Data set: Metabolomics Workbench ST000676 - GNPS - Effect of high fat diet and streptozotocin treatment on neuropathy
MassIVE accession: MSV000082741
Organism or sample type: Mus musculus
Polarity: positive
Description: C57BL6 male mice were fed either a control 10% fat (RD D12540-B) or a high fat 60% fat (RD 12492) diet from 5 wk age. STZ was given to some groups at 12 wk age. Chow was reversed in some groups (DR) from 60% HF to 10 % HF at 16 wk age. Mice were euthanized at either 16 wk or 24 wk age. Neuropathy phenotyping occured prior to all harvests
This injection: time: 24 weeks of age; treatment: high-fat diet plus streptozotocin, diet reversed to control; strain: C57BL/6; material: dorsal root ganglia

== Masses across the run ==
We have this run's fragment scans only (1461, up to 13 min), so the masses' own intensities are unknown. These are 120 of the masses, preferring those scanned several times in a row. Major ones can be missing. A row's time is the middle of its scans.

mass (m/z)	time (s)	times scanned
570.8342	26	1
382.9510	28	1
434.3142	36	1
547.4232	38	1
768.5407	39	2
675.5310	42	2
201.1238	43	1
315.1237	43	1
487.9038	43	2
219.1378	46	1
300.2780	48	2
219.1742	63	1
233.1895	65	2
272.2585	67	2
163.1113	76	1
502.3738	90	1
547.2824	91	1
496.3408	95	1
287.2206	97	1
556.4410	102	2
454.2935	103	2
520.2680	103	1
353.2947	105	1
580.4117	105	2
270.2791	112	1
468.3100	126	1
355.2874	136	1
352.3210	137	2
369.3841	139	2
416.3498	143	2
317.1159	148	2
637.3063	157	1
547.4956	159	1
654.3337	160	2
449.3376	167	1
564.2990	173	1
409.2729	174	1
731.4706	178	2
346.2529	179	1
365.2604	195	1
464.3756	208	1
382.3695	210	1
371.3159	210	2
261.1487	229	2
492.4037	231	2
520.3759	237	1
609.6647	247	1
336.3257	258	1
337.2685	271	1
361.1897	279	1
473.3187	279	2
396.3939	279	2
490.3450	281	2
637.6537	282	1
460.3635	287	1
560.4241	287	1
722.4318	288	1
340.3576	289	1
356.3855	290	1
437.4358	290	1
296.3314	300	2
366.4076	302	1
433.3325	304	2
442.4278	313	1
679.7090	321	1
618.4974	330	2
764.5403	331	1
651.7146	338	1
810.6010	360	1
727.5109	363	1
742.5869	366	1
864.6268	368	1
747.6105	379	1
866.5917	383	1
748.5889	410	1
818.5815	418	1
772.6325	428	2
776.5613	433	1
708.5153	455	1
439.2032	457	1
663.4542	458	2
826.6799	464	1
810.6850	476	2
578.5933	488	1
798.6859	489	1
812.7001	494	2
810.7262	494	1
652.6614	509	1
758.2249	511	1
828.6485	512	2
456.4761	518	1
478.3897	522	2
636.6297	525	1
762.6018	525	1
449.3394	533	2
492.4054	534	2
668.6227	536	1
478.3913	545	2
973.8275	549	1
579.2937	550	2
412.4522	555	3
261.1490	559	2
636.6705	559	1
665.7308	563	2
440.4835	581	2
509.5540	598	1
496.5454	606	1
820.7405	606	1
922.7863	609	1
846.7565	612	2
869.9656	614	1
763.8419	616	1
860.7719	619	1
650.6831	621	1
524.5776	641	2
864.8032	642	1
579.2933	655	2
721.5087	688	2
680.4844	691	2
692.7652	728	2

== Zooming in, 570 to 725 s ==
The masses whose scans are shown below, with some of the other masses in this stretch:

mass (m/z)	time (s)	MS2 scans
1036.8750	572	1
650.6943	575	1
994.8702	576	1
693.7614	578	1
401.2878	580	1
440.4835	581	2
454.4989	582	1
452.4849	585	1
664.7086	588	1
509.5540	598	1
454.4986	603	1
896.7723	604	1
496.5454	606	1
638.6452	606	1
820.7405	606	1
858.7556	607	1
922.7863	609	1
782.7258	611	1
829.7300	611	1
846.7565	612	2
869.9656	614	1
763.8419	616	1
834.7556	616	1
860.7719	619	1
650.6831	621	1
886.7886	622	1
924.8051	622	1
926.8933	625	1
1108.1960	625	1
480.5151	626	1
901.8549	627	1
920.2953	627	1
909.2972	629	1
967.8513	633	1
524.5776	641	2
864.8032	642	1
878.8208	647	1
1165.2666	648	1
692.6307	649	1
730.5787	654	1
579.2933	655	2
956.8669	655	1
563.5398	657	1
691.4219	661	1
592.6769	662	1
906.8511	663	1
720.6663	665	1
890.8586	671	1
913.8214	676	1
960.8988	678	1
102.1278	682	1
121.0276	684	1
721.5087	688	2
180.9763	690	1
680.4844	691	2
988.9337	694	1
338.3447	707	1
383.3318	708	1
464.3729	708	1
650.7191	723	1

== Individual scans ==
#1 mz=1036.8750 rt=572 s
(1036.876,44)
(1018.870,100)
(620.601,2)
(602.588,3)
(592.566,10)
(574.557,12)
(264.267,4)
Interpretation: Ion C62H118NO10+, likely [M+H]+ of C62H117NO10; structure open.

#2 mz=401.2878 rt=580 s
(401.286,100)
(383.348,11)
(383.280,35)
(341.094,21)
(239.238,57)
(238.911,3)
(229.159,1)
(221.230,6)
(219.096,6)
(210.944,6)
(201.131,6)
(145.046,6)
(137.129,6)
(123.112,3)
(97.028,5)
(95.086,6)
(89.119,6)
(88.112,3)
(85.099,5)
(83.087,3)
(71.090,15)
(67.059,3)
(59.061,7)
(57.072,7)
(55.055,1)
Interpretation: Small ions: 97.028 C5H5O2+, 95.086 C7H11+, 88.112 C5H14N+, 59.061 C2H7N2+. No formula scored well. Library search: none.

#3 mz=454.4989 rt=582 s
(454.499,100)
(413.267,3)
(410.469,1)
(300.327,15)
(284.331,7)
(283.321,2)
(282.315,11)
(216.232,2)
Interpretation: Composition C30H64NO+; not identified further. Confidence 0.99.
Peaks: 454.499: precursor | 300.327: C19H42NO+ loss of C11H22 | 284.331: C19H42N+ loss of C11H22O | 282.315: C19H40N+ loss of C11H24O | 216.232: C13H30NO+

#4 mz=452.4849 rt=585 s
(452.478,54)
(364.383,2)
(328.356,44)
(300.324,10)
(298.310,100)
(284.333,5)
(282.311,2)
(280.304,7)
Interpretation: Composition C30H62NO+; not identified further. Confidence 0.94.
Peaks: 452.478: precursor | 328.356: C21H46NO+ loss of C9H16 | 298.310: C19H40NO+ loss of C11H22

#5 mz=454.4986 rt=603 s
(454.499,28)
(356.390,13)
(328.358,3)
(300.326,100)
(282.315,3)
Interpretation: Composition C30H64NO+; not identified further. Confidence 0.96.
Peaks: 454.499: precursor | 356.390: C23H50NO+ loss of C7H14 | 300.326: C19H42NO+ loss of C11H22

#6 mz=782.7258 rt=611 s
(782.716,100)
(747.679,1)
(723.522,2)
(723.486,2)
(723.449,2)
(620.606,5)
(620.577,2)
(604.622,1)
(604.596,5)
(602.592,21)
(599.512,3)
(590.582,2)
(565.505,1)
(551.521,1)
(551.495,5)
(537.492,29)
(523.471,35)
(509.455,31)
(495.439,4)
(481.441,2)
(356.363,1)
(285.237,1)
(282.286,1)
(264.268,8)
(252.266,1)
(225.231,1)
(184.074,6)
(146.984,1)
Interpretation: Precursor ion composition C48H96NO6+; no structure assigned.
Peaks: 782.716: precursor | 523.471: C33H63O4+ | 509.455: C32H61O4+ | 495.439: C31H59O4+ | 264.268: C18H34N+

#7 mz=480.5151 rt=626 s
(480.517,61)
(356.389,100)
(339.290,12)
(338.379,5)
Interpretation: Ion formula probably C32H66NO+. Confidence 0.66.
Peaks: 480.517: precursor | 356.389: C23H50NO+ loss of C9H16 | 338.379: C23H48N+ loss of C9H18O

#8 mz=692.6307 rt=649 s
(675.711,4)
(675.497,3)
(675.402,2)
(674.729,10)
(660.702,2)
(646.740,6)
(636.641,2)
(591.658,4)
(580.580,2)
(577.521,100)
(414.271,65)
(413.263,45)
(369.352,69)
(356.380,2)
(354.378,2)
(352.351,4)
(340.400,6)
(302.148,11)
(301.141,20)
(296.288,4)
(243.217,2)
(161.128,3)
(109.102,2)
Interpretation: Ion formula probably C47H82NO2+. Confidence 0.86. Class: Steroids and steroid derivatives.
Peaks: 577.521: C40H67NO+• | 369.352: C27H45+

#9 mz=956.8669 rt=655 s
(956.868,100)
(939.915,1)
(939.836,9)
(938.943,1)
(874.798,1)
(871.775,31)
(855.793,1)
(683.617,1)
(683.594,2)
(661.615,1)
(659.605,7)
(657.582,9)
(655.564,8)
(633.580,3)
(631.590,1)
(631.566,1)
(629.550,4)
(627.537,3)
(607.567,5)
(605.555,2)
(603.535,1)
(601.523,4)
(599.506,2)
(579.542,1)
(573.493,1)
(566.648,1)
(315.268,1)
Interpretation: Composition C61H114NO6+; not identified further. A better scan would help confirm this. Confidence 0.97.
Peaks: 956.868: precursor | 939.836: C61H111O6+ loss of NH3 | 871.775: C56H103O6+ loss of C5H11N | 683.594: C45H79O4+ | 657.582: C43H77O4+ | 655.564: C43H75O4+ | 633.580: C41H77O4+ | 629.550: C41H73O4+ | 627.537: C41H71O4+ | 607.567: C39H75O4+ | 599.506: C39H67O4+

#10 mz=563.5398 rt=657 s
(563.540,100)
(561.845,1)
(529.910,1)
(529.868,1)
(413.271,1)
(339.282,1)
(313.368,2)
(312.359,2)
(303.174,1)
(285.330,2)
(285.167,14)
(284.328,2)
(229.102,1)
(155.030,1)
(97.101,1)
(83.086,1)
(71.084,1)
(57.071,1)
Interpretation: Small ions: 97.101 C7H13+, 71.084 C5H11+. No formula scored well. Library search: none.

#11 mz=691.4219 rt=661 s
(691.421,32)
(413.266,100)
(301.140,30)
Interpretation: Ion formula probably C40H60NaO8+. Confidence 0.64.
Peaks: 691.421: precursor | 413.266: C24H38NaO4+ | 301.140: C16H22NaO4+

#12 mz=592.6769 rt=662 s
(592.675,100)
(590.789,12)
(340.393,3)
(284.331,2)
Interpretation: Ion formula probably C41H86N+.

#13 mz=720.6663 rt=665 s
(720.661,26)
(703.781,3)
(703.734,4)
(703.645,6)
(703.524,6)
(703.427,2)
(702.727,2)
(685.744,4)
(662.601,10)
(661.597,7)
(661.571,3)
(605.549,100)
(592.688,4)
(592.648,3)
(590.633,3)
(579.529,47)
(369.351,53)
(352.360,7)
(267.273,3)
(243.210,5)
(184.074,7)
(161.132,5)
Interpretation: Composition C49H86NO2+; not identified further. A better scan would help confirm this. Confidence 0.94.
Peaks: 720.661: precursor | 662.601: C46H78O2+• | 605.549: C42H71NO+• | 369.351: C27H45+ | 243.210: C18H27+ | 161.132: C12H17+

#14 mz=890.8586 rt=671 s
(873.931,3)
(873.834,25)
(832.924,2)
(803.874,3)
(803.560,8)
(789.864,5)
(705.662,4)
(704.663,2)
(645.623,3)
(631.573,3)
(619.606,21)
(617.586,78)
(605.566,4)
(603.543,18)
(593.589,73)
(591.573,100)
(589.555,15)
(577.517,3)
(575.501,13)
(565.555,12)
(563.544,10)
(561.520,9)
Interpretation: Ion C57H112NO5+, likely [M+NH4]+ of C57H108O5; structure open. Confidence 0.85.
Peaks: 617.586: C41H77O3+ | 593.589: C39H77O3+ | 591.573: C39H75O3+ | 589.555: C39H73O3+ | 565.555: C37H73O3+

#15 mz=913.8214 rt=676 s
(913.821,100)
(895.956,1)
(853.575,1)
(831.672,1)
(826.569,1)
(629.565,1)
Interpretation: Composition C57H110NaO6+; not identified further. Another ion of the same compound would help confirm this.

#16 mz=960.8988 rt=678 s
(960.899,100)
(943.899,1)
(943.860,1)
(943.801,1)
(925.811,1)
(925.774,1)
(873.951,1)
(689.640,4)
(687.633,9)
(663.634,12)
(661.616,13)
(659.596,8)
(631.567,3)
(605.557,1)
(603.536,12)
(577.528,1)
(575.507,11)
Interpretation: Composition C61H118NO6+; not identified further. A better scan would help confirm this.

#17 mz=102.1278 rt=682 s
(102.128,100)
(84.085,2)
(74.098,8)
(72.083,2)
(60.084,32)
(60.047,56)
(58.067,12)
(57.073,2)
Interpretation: Ion formula probably C6H16N+.

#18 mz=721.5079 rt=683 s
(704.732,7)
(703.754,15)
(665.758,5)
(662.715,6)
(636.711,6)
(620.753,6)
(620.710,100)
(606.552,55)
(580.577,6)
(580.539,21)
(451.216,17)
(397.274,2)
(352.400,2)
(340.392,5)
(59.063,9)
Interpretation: Ion formula probably C44H70N2O4P+. Another ion of the same compound would help confirm this.

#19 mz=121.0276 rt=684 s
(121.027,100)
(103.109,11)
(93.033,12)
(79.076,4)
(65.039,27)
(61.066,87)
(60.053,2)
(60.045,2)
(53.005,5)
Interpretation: Ion C7H5O2+, likely [M+H]+ of C7H4O2; structure open.

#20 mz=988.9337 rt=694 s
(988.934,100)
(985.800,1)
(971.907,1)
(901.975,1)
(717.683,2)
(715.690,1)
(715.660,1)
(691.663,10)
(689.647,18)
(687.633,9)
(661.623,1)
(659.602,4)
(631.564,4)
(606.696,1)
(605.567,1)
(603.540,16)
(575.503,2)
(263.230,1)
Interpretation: Precursor ion composition C63H122NO6+; no structure assigned.
Peaks: 988.934: precursor | 715.660: C47H87O4+ | 691.663: C45H87O4+ | 689.647: C45H85O4+ | 631.564: C41H75O4+ | 575.503: C37H67O4+

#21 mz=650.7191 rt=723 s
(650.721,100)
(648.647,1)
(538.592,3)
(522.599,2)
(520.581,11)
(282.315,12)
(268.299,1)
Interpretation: Composition C44H92NO+; not identified further. Confidence 0.94. Class: Organonitrogen compounds.
Peaks: 650.721: precursor | 538.592: C36H76NO+ loss of C8H16 | 522.599: C36H76N+ loss of C8H16O | 520.581: C36H74N+ loss of C8H18O | 282.315: C19H40N+ | 268.299: C18H38N+

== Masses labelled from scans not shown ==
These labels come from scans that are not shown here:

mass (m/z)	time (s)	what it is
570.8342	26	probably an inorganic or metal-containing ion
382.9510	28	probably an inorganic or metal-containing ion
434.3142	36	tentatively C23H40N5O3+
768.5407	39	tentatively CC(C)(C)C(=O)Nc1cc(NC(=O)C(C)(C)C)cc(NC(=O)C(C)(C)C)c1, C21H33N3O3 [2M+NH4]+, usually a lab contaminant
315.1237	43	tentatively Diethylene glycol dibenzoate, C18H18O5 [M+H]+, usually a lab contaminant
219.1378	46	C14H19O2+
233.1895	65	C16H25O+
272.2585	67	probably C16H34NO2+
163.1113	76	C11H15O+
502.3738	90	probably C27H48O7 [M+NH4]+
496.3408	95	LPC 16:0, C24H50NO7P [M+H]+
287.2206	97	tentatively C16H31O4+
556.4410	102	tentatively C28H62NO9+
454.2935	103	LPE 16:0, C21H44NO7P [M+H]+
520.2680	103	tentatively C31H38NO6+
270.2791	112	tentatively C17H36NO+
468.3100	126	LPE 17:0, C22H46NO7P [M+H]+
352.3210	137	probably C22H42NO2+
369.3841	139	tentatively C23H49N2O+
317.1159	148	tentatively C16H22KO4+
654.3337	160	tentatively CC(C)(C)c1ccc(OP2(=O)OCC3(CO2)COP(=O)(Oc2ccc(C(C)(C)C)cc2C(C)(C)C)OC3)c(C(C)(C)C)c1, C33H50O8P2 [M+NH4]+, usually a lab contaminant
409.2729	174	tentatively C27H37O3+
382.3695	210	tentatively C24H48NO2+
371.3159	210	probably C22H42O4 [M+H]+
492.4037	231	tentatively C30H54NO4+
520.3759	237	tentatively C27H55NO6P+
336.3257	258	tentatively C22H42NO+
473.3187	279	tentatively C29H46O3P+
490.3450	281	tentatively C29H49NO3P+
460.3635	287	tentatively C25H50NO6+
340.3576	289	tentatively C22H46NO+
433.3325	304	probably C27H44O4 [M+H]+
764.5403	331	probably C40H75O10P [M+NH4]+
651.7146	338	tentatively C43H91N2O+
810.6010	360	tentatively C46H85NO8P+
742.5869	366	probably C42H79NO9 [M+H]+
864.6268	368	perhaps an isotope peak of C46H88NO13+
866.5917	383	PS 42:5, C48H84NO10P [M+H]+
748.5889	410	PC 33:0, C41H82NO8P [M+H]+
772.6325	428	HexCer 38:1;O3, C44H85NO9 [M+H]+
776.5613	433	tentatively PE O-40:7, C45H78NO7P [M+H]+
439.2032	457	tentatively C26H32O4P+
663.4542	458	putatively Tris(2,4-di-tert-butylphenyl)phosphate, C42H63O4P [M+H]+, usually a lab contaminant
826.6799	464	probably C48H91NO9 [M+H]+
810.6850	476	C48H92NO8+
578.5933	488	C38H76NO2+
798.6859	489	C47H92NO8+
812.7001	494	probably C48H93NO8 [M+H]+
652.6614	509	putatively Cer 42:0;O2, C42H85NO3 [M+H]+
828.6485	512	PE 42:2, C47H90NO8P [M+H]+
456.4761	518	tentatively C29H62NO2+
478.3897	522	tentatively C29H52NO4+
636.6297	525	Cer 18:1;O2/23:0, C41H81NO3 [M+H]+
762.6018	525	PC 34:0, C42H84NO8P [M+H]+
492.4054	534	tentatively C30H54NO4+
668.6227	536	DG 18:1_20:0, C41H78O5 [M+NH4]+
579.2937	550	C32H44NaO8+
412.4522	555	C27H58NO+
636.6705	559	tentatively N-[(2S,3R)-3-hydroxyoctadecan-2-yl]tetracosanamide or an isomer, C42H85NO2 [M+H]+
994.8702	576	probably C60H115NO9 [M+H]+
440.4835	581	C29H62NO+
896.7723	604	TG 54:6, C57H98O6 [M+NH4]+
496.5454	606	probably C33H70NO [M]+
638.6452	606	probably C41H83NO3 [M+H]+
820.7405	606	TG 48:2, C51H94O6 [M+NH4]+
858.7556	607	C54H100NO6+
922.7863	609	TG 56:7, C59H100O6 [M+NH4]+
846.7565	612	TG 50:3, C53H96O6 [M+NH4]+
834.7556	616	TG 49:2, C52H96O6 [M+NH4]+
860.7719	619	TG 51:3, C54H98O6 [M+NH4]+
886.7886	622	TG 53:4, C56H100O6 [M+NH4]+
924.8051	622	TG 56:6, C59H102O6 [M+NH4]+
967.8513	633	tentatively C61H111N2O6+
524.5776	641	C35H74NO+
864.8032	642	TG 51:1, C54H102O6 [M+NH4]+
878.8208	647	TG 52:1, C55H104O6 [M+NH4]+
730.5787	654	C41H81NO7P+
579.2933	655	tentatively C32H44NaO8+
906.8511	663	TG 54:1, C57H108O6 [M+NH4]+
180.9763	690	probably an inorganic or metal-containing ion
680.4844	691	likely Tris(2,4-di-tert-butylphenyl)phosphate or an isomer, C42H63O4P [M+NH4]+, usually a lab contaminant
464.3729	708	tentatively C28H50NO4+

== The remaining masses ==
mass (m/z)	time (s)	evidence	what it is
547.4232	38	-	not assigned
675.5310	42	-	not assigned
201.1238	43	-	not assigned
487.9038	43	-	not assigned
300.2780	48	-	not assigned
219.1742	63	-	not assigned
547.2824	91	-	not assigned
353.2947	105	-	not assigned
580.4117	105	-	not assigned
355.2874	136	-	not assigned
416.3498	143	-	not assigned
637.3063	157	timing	probably [M+H]+ of the molecule that gives 654.3337 (C33H50O8P2), usually a lab contaminant
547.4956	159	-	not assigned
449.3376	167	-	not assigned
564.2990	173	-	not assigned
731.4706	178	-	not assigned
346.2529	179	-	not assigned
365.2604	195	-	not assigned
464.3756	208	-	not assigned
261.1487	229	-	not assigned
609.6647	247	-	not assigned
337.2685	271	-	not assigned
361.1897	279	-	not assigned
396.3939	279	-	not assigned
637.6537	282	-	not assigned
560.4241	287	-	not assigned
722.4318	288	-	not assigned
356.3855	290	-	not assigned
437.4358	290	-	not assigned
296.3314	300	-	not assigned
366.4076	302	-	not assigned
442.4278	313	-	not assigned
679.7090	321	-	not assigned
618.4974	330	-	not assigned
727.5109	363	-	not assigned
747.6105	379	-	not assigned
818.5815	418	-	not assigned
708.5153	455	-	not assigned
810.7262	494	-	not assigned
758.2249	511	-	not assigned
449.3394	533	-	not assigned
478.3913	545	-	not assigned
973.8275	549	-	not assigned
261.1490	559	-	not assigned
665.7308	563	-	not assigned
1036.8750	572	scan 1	probably C62H117NO10 [M+H]+
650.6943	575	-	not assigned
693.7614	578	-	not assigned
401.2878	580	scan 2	not assigned
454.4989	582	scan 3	C30H64NO+
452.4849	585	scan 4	C30H62NO+
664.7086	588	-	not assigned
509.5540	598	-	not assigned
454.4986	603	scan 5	C30H64NO+
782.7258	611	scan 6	C48H96NO6+
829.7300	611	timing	probably [M+H]+ of the molecule that gives 846.7565 (TG 50:3)
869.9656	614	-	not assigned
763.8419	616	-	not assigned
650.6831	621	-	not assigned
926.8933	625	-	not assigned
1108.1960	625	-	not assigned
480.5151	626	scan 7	tentatively C32H66NO+
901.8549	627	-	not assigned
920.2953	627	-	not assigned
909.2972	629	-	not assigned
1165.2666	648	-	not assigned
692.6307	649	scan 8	tentatively C47H82NO2+
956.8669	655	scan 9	probably C61H114NO6+
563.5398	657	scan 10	not assigned
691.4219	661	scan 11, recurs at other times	tentatively C40H60NaO8+ (perhaps background, or a peak's tail)
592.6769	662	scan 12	tentatively C41H86N+
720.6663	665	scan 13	probably C49H86NO2+
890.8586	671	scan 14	probably C57H108O5 [M+NH4]+
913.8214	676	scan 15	probably C57H110NaO6+
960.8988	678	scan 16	probably C61H118NO6+
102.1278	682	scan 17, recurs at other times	tentatively C6H16N+ (perhaps background, or a peak's tail)
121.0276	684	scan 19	probably C7H4O2 [M+H]+
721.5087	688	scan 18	tentatively C44H70N2O4P+
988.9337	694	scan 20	C63H122NO6+
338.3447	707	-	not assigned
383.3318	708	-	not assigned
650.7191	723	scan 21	C44H92NO+
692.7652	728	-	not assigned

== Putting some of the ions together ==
- At 160 s, 2 masses probably come from one molecule, tentatively CC(C)(C)c1ccc(OP2(=O)OCC3(CO2)COP(=O)(Oc2ccc(C(C)(C)C)cc2C(C)(C)C)OC3)c(C(C)(C)C)c1 (C33H50O8P2), usually a lab contaminant: 654.3337 [M+NH4]+ and 637.3063 [M+H]+.
- At 612 s, 2 masses probably come from one molecule, TG 50:3 (C53H96O6): 846.7565 [M+NH4]+ and 829.7300 [M+H]+.